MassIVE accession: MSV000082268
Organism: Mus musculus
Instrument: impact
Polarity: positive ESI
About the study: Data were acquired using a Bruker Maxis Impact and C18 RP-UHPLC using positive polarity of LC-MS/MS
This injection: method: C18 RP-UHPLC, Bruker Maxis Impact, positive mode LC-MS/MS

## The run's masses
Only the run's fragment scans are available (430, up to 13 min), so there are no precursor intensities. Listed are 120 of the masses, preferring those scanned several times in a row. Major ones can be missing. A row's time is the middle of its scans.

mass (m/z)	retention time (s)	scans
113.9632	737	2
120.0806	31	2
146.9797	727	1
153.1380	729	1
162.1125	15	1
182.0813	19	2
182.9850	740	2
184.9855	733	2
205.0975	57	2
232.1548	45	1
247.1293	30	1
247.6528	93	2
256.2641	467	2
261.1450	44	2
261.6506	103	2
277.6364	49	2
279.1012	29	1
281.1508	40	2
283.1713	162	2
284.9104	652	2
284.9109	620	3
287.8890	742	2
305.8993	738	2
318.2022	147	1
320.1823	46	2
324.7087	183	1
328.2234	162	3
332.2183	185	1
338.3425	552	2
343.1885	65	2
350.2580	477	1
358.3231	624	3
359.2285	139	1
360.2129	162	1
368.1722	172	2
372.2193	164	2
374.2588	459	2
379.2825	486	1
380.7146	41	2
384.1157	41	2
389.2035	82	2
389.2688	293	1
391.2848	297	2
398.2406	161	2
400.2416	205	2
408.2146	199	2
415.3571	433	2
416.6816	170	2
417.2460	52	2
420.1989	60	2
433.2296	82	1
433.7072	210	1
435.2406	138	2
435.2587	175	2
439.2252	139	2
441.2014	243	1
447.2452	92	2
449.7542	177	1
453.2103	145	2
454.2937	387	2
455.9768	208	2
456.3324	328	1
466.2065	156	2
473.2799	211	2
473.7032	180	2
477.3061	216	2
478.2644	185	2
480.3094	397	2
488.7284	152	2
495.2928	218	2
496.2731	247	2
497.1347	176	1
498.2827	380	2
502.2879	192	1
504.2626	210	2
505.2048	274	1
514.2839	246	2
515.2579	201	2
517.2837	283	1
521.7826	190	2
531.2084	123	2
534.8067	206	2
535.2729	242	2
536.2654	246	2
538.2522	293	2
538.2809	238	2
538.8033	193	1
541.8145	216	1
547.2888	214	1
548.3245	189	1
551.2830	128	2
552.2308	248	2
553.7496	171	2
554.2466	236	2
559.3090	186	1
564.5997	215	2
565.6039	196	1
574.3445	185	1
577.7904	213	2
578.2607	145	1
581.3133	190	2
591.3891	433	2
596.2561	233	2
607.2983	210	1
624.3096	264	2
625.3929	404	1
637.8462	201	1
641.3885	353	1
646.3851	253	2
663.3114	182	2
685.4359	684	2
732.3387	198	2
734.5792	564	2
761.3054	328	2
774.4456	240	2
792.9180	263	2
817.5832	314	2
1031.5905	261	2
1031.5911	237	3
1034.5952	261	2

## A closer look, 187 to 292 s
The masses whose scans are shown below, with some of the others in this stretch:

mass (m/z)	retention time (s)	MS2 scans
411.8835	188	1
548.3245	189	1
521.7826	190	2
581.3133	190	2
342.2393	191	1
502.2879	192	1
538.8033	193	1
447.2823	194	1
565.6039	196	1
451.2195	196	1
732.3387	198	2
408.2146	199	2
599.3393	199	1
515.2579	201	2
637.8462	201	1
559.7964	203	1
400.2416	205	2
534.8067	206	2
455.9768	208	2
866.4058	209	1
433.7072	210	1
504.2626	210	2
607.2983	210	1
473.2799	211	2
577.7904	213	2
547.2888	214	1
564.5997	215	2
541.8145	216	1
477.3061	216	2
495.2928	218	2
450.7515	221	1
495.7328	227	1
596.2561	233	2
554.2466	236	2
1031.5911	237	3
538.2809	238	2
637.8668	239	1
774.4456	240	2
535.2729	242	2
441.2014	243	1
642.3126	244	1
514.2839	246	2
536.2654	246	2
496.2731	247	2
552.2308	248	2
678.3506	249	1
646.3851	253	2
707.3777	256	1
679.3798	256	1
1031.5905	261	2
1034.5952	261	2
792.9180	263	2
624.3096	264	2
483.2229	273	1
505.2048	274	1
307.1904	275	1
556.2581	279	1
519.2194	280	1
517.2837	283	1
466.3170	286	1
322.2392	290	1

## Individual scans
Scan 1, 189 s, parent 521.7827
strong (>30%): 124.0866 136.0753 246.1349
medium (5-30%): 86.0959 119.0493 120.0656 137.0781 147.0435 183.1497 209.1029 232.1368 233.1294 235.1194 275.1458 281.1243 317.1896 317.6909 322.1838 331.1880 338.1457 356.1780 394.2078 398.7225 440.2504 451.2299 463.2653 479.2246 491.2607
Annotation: Small ions: 136.0753 C8H10NO+, 124.0866 C6H10N3+, 86.0959 C5H12N+.

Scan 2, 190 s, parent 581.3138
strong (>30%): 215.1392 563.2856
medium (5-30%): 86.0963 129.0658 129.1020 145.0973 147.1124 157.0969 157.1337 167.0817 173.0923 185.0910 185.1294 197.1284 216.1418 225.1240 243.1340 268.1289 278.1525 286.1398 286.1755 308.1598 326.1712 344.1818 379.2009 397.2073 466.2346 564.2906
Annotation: Small ions: 157.1337 C8H17N2O+, 157.0969 C7H13N2O2+, 147.1124 C6H15N2O2+, 129.0658 C5H9N2O2+, 86.0963 C5H12N+.

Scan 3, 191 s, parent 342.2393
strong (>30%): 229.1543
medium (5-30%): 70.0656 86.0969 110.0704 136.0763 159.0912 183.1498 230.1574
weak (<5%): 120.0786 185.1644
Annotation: [M+H]+ of C17H31N3O4. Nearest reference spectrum diprotin A, CCC(C)C(N)C(=O)N1CCCC1C(=O)NC(C(=O)O)C(C)CC; the fit is partial, so an isomer is as likely.
Assigned peaks:
  70.0656: C4H8N+
  86.0969: C5H12N+
  183.1498: C10H19N2O+
  229.1543: C11H21N2O3+

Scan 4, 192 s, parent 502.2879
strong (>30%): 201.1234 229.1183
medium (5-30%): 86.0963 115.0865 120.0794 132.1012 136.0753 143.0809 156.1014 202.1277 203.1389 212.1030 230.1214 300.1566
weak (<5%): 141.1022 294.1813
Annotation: Ion C22H40N5O8+, likely [M+H]+ of C22H39N5O8; structure open. Confidence 0.91.
Assigned peaks:
  86.0963: C5H12N+
  115.0865: C5H11N2O+
  132.1012: C6H14NO2+
  136.0753: C8H10NO+
  141.1022: C7H13N2O+
  143.0809: C6H11N2O2+
  156.1014: C8H14NO2+
  201.1234: C9H17N2O3+
  203.1389: C9H19N2O3+
  212.1030: C9H14N3O3+
  229.1183: C10H17N2O4+
  294.1813: C15H24N3O3+
  300.1566: C15H24O6+•

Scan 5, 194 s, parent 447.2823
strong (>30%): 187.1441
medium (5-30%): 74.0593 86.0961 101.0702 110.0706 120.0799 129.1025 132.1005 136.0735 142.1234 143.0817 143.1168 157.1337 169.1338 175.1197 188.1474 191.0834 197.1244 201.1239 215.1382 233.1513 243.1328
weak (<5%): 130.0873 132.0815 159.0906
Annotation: Ion C20H39N4O7+, likely [M+H]+ of C20H38N4O7; structure open. Confidence 0.95.
Assigned peaks:
  74.0593: C3H8NO+
  86.0961: C5H12N+
  101.0702: C4H9N2O+
  110.0706: C5H8N3+
  143.0817: C6H11N2O2+
  143.1168: C7H15N2O+
  157.1337: C8H17N2O+
  159.0906: C10H11N2+
  169.1338: C9H17N2O+
  187.1441: C9H19N2O2+
  197.1244: C5H17N4O4+
  201.1239: C9H17N2O3+
  215.1382: C10H19N2O3+
  233.1513: C13H19N3O+•
  243.1328: C11H19N2O4+

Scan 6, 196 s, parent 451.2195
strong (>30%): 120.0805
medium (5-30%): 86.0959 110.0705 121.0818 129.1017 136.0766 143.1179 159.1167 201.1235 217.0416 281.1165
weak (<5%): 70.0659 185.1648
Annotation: Ion C21H31N4O7+, likely [M+H]+ of C21H30N4O7; structure open. Confidence 0.93.
Assigned peaks:
  70.0659: C4H8N+
  86.0959: C5H12N+
  110.0705: C5H8N3+
  143.1179: C7H15N2O+
  159.1167: C12H15+
  185.1648: C10H21N2O+
  201.1235: C9H17N2O3+
  281.1165: C18H17O3+

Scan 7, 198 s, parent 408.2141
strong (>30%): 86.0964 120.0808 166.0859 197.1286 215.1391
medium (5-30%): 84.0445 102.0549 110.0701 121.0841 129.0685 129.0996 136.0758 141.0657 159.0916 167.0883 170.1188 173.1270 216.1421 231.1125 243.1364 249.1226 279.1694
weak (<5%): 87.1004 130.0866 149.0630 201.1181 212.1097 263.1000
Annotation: Tentatively Glu-Leu-Phe, CC(C)CC(NC(=O)C(N)CCC(=O)O)C(=O)NC(Cc1ccccc1)C(=O)O or a related isomer (C20H29N3O6, [M+H]+). Confidence 0.58.
Assigned peaks:
  84.0445: C4H6NO+
  86.0964: C5H12N+
  102.0549: C4H8NO2+
  110.0701: C5H8N3+
  130.0866: C6H12NO2+
  136.0758: C8H10NO+
  141.0657: C6H9N2O2+
  159.0916: C10H11N2+
  166.0859: C9H12NO2+
  197.1286: C10H17N2O2+
  215.1391: C10H19N2O3+
  231.1125: C13H15N2O2+
  249.1226: C13H17N2O3+
  279.1694: C15H23N2O3+

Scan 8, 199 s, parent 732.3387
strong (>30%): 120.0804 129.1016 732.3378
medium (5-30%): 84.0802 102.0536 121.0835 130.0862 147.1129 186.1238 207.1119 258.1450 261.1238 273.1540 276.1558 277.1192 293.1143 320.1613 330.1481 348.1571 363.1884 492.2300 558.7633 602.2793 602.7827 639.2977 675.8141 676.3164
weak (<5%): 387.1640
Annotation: Small ions: 147.1129 C6H15N2O2+, 130.0862 C6H12NO2+, 84.0802 C5H10N+.

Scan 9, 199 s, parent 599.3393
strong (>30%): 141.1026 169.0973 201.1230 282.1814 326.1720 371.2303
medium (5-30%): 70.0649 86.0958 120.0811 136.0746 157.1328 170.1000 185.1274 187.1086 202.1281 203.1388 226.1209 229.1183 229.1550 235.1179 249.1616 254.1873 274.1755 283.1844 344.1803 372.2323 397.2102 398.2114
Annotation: Ion C27H47N6O9+, likely [M+H]+ of C27H46N6O9; structure open. Confidence 0.96. Class: Polypeptides.
Assigned peaks:
  70.0649: C4H8N+
  86.0958: C5H12N+
  136.0746: C8H10NO+
  141.1026: C7H13N2O+
  157.1328: C8H17N2O+
  169.0973: C8H13N2O2+
  185.1274: C9H17N2O2+
  201.1230: C9H17N2O3+
  203.1388: C9H19N2O3+
  229.1550: C11H21N2O3+
  274.1755: C12H24N3O4+
  282.1814: C14H24N3O3+
  344.1803: C15H26N3O6+
  397.2102: C20H31NO7+•

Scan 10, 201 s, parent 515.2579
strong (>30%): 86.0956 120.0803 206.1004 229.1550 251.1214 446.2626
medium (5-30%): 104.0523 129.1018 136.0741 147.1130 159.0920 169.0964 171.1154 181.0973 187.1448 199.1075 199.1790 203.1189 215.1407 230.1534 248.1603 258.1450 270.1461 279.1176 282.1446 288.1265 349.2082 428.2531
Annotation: Small ions: 86.0956 C5H12N+.

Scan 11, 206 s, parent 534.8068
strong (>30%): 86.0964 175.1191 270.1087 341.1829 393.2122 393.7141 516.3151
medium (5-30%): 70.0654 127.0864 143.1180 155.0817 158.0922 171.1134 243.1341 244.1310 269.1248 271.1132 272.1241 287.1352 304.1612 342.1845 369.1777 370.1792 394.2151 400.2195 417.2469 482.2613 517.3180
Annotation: Small ions: 143.1180 C7H15N2O+, 127.0864 C6H11N2O+, 86.0964 C5H12N+, 70.0654 C4H8N+.

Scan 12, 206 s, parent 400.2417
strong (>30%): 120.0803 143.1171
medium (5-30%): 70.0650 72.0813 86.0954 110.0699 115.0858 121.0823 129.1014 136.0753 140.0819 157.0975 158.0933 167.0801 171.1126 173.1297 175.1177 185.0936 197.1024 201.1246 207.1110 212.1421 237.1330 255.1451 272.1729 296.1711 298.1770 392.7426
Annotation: Small ions: 171.1126 C8H15N2O2+, 115.0858 C5H11N2O+, 72.0813 C4H10N+, 70.0650 C4H8N+.

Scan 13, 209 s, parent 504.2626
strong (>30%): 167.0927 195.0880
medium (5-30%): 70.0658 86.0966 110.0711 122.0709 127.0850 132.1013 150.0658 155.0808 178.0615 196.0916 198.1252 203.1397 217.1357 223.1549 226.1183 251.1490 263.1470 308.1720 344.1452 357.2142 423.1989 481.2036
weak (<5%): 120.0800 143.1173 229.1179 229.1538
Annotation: Small ions: 122.0709 C6H8N3+, 110.0711 C5H8N3+, 86.0966 C5H12N+, 70.0658 C4H8N+.

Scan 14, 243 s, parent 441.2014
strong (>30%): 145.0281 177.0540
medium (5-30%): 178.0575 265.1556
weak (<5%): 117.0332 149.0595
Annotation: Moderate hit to Diferuloyl putrescine, COc1cc(C=CC(=O)NCCCCNC(=O)C=Cc2ccc(O)c(OC)c2)ccc1O; C24H28N2O6 as [M+H]+. The formula is firmer than the structure.
Assigned peaks:
  117.0332: C8H5O+
  145.0281: C9H5O2+
  149.0595: C9H9O2+
  177.0540: C10H9O3+

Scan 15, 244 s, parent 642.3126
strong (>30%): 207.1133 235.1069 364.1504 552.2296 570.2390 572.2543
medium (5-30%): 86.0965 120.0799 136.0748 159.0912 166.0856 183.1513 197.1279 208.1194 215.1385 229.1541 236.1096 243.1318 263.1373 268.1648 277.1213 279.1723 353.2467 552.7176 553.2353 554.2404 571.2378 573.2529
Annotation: Ion C32H44N5O9+, likely [M+H]+ of C32H43N5O9; structure open. Confidence 0.94.
Assigned peaks:
  86.0965: C5H12N+
  136.0748: C8H10NO+
  159.0912: C10H11N2+
  166.0856: C9H12NO2+
  197.1279: C10H17N2O2+
  207.1133: C11H15N2O2+
  215.1385: C10H19N2O3+
  229.1541: C11H21N2O3+
  235.1069: C12H15N2O3+
  268.1648: C13H22N3O3+
  277.1213: C19H17O2+
  279.1723: C18H21N3+•
  353.2467: C24H33O2+
  364.1504: C17H22N3O6+
  571.2378: C28H35N4O9+ (loss of C4H9N)
  573.2529: C28H37N4O9+ (loss of C4H7N)

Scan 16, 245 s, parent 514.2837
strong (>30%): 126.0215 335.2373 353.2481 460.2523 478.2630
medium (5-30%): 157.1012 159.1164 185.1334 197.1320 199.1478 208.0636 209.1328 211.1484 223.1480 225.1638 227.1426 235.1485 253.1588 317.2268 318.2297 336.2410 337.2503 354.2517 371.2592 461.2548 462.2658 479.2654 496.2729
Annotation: Likely 7-oxo-taurodeoxycholate, CC(CCC(=O)NCCS(=O)(=O)O)C1CCC2C3C(=O)CC4CC(O)CCC4(C)C3CC(O)C12C (C26H43NO7S, [M+H]+). Confidence 0.70. Class: Steroids and steroid derivatives.
Possible structures for C26H43NO7S [M+H]+ (probability):
  0.70 7-oxo-taurodeoxycholate, CC(CCC(=O)NCCS(=O)(=O)O)C1CCC2C3C(=O)CC4CC(O)CCC4(C)C3CC(O)C12C
  0.30 none of these
Assigned peaks:
  126.0215: C2H8NO3S+
  157.1012: C12H13+
  159.1164: C12H15+
  197.1320: C15H17+
  199.1478: C15H19+
  208.0636: C7H14NO4S+ (piece *C(C)CCC(=O)NCCS(=O)(=O)O)
  209.1328: C16H17+
  211.1484: C16H19+
  223.1480: C17H19+
  225.1638: C17H21+
  227.1426: C16H19O+
  235.1485: C18H19+
  253.1588: C18H21O+
  317.2268: C24H29+
  335.2373: C24H31O+
  337.2503: C24H33O+
  353.2481: C24H33O2+
  460.2523: C26H38NO4S+ (loss of 3 H2O)
  478.2630: C26H40NO5S+ (loss of 2 H2O)
  496.2729: C26H42NO6S+ (loss of H2O)

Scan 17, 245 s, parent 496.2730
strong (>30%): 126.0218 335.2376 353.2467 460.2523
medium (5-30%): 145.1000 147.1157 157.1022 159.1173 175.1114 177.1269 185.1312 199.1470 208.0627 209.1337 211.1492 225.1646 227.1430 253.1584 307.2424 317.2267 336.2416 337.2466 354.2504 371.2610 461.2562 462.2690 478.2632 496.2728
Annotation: Appears at about the same time as scan 16, and the two masses fit one molecule, C26H43NO7S, as [M+H]+ there and [M+H-H2O]+ here. So this ion is probably C26H42NO6S+.
Assigned peaks:
  126.0218: C2H8NO3S+
  145.1000: C11H13+
  147.1157: C11H15+
  159.1173: C12H15+
  175.1114: C12H15O+
  177.1269: C12H17O+
  185.1312: C14H17+
  199.1470: C15H19+
  208.0627: C7H14NO4S+
  227.1430: C16H19O+
  253.1584: C18H21O+
  307.2424: C23H31+
  317.2267: C24H29+
  335.2376: C24H31O+
  353.2467: C24H33O2+
  371.2610: C21H39O3S+
  460.2523: C26H38NO4S+ (loss of 2 H2O)
  478.2632: C26H40NO5S+ (loss of H2O)
  496.2728: C26H42NO6S+ precursor

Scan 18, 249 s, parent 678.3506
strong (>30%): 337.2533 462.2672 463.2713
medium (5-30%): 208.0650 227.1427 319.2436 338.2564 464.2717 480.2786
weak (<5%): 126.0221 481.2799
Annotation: Ion C32H56NO12S+, likely [M+H]+ of C32H55NO12S; structure open. Confidence 0.95. Class: Steroids and steroid derivatives.
Possible structures for C32H55NO12S [M+H]+ (probability):
  0.43 CC(CCC(=O)NCCS(=O)(=O)O)C1CCC2C3C(O)CC4CC(OC5OC(CO)C(O)C(O)C5O)CCC4(C)C3CC(O)C12C
  0.57 none of these
Assigned peaks:
  126.0221: C2H8NO3S+
  227.1427: C16H19O+
  319.2436: C21H35S+
  337.2533: C24H33O+
  462.2672: C22H40NO9+

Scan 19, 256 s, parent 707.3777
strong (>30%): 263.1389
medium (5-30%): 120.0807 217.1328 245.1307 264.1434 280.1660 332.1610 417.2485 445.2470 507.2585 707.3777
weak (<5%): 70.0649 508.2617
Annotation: Ion C37H51N6O8+, likely [M+H]+ of C37H50N6O8; structure open. Confidence 0.99.
Possible structures for C37H50N6O8 [M+H]+ (probability):
  0.17 CCC(C)C(N)C(=O)NC(CO)C(=O)N1CCCC1C(=O)NC(Cc1ccccc1)C(=O)N1CCCC1C(=O)NC(Cc1ccccc1)C(=O)O (in silico)
  0.05 CC(C)CC(N)C(=O)NC(CO)C(=O)N1CCCC1C(=O)NC(Cc1ccccc1)C(=O)N1CCCC1C(=O)NC(Cc1ccccc1)C(=O)O (in silico)
  0.78 none of these
Assigned peaks:
  70.0649: C4H8N+
  217.1328: C13H17N2O+
  263.1389: C14H19N2O3+
  280.1660: C14H22N3O3+
  445.2470: C28H33N2O3+
  507.2585: C28H35N4O5+
  707.3777: C37H51N6O8+ precursor

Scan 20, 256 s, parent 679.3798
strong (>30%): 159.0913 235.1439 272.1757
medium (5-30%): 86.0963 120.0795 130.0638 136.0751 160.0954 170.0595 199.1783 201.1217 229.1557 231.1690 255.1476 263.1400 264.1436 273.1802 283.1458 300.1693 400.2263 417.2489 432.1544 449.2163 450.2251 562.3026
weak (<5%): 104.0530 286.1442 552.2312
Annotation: Ion C36H51N6O7+, likely [M+H]+ of C36H50N6O7; structure open. Confidence 0.95.
Possible structures for C36H50N6O7 [M+H]+ (probability):
  0.06 CC(C)CC(NC(=O)C(Cc1c[nH]c2ccccc12)NC(=O)C(NC(=O)C(N)Cc1ccc(O)cc1)C(C)C)C(=O)NC(C(=O)O)C(C)C (in silico)
  0.04 CCC(C)C(NC(=O)C(Cc1c[nH]c2ccccc12)NC(=O)C(NC(=O)C(N)Cc1ccc(O)cc1)C(C)C)C(=O)NC(C(=O)O)C(C)C (in silico)
  0.90 none of these
Assigned peaks:
  86.0963: C5H12N+
  136.0751: C8H10NO+
  159.0913: C10H11N2+
  170.0595: C11H8NO+
  231.1690: C11H23N2O3+
  235.1439: C13H19N2O2+
  263.1400: C17H17N3+•
  272.1757: C16H22N3O+
  286.1442: C17H20NO3+
  300.1693: C17H22N3O2+
  400.2263: C27H30NO2+
  417.2489: C22H33N4O4+
  432.1544: C24H22N3O5+
  449.2163: C25H29N4O4+
  562.3026: C31H40N5O5+

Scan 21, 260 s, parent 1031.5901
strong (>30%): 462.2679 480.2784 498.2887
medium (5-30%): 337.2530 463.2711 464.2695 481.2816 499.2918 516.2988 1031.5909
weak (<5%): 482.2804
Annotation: The ion is C52H91N2O14S2+. Confidence 1.00. Class: Steroids and steroid derivatives.

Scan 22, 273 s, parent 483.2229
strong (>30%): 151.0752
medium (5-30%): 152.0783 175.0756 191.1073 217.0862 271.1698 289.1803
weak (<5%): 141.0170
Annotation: Ion C24H35O10+, likely [M+H]+ of C24H34O10; structure open. Confidence 0.92.
Assigned peaks:
  141.0170: C6H5O4+
  151.0752: C9H11O2+
  175.0756: C11H11O2+
  217.0862: C13H13O3+
  271.1698: C18H23O2+
  289.1803: C18H25O3+

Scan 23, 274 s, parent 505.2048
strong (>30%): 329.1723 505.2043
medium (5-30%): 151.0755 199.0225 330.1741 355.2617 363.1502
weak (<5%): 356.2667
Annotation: Appears at about the same time as scan 22, and the two masses fit one molecule, C24H34O10, as [M+H]+ there and [M+Na]+ here. That would make the ion C24H34NaO10+.
Assigned peaks:
  151.0755: C9H11O2+
  199.0225: C8H7O6+
  329.1723: C18H26NaO4+
  505.2043: C24H34NaO10+ precursor

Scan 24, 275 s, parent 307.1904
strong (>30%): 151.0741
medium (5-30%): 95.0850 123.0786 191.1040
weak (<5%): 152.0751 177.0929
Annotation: The ion is C18H27O4+. This ion alone may not settle the call. Confidence 0.91.
Assigned peaks:
  95.0850: C7H11+
  151.0741: C9H11O2+

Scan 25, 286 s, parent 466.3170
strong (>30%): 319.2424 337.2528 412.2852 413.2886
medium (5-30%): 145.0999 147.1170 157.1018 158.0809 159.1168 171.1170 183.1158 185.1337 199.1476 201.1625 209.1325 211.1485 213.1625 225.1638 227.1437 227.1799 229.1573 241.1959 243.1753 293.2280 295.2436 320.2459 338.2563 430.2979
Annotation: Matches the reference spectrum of glycocholic acid. Formula C26H43NO6, ion [M+H]+, structure CC(CCC(=O)NCC(=O)O)C1CCC2C3C(O)CC4CC(O)CCC4(C)C3CC(O)C12C. Ambiguous: glycohyocholic acid (CC(CCC(=O)NCC(=O)O)C1CCC2C3C(O)C(O)C4CC(O)CCC4(C)C3CCC12C) fits too.
Assigned peaks:
  147.1170: C11H15+
  157.1018: C12H13+
  158.0809: C7H12NO3+
  159.1168: C12H15+
  171.1170: C13H15+
  183.1158: C14H15+
  199.1476: C15H19+
  201.1625: C15H21+
  209.1325: C16H17+
  211.1485: C16H19+
  213.1625: C16H21+
  225.1638: C17H21+
  227.1437: C16H19O+
  227.1799: C17H23+
  229.1573: C16H21O+
  319.2424: C24H31+
  337.2528: C24H33O+
  412.2852: C26H38NO3+ (loss of 3 H2O)

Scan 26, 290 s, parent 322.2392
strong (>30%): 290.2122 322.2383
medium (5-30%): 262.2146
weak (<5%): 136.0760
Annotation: Ion C19H32NO3+, likely [M+H]+ of C19H31NO3; structure open. Confidence 0.96.
Assigned peaks:
  136.0760: C8H10NO+
  290.2122: C18H28NO2+ (loss of CH4O)
  322.2383: C19H32NO3+ precursor

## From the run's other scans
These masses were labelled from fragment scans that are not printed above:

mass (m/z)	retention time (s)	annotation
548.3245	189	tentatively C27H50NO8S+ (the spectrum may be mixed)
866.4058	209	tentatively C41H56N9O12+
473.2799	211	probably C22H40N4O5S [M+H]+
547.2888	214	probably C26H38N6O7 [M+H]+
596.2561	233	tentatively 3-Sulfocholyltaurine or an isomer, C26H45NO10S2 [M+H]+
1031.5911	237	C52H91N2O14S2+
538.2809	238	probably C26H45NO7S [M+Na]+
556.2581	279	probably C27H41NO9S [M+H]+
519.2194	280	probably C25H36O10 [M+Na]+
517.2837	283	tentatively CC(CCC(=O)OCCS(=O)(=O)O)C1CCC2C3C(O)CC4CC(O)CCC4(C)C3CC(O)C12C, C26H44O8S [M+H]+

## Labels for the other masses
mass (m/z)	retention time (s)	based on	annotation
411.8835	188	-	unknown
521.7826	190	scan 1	unknown
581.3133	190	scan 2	unknown
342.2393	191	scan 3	tentatively diprotin A or an isomer, C17H31N3O4 [M+H]+
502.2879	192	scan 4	probably C22H39N5O8 [M+H]+
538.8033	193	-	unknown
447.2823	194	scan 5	probably C20H38N4O7 [M+H]+
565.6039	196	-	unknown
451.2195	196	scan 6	probably C21H30N4O7 [M+H]+
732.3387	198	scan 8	unknown
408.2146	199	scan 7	tentatively Glu-Leu-Phe or an isomer, C20H29N3O6 [M+H]+
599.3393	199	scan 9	probably C27H46N6O9 [M+H]+
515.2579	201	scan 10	unknown
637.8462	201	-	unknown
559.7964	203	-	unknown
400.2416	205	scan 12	unknown
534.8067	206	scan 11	unknown
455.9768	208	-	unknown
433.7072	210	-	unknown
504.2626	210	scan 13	unknown
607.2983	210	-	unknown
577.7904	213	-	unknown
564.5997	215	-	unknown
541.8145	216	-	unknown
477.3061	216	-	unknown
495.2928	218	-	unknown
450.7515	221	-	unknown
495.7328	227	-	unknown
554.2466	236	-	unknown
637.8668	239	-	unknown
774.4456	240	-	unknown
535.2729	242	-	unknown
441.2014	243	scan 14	tentatively Diferuloyl putrescine or an isomer, C24H28N2O6 [M+H]+
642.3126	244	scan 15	probably C32H43N5O9 [M+H]+
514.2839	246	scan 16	likely 7-oxo-taurodeoxycholate, C26H43NO7S [M+H]+
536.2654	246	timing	probably [M+Na]+ of the molecule that gives 514.2839 (likely 7-oxo-taurodeoxycholate)
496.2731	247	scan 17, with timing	probably [M+H-H2O]+ of the molecule that gives 514.2839 (likely 7-oxo-taurodeoxycholate)
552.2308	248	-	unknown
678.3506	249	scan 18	probably C32H55NO12S [M+H]+
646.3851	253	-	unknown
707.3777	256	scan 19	probably C37H50N6O8 [M+H]+
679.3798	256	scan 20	probably C36H50N6O7 [M+H]+
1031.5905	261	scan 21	C52H91N2O14S2+
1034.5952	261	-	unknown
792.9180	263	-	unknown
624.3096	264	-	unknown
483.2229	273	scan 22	probably C24H34O10 [M+H]+
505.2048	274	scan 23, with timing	probably [M+Na]+ of the molecule that gives 483.2229 (C24H34O10)
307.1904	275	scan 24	probably C18H27O4+
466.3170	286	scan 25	putatively glycocholic acid or an isomer, C26H43NO6 [M+H]+
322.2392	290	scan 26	probably C19H31NO3 [M+H]+

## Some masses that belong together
- At 246 s, 3 masses probably come from one molecule, likely 7-oxo-taurodeoxycholate (C26H43NO7S): 514.2839 [M+H]+, 536.2654 [M+Na]+ and 496.2731 [M+H-H2O]+.
- At 273 s, 2 masses probably come from one molecule, C24H34O10: 483.2229 [M+H]+ and 505.2048 [M+Na]+.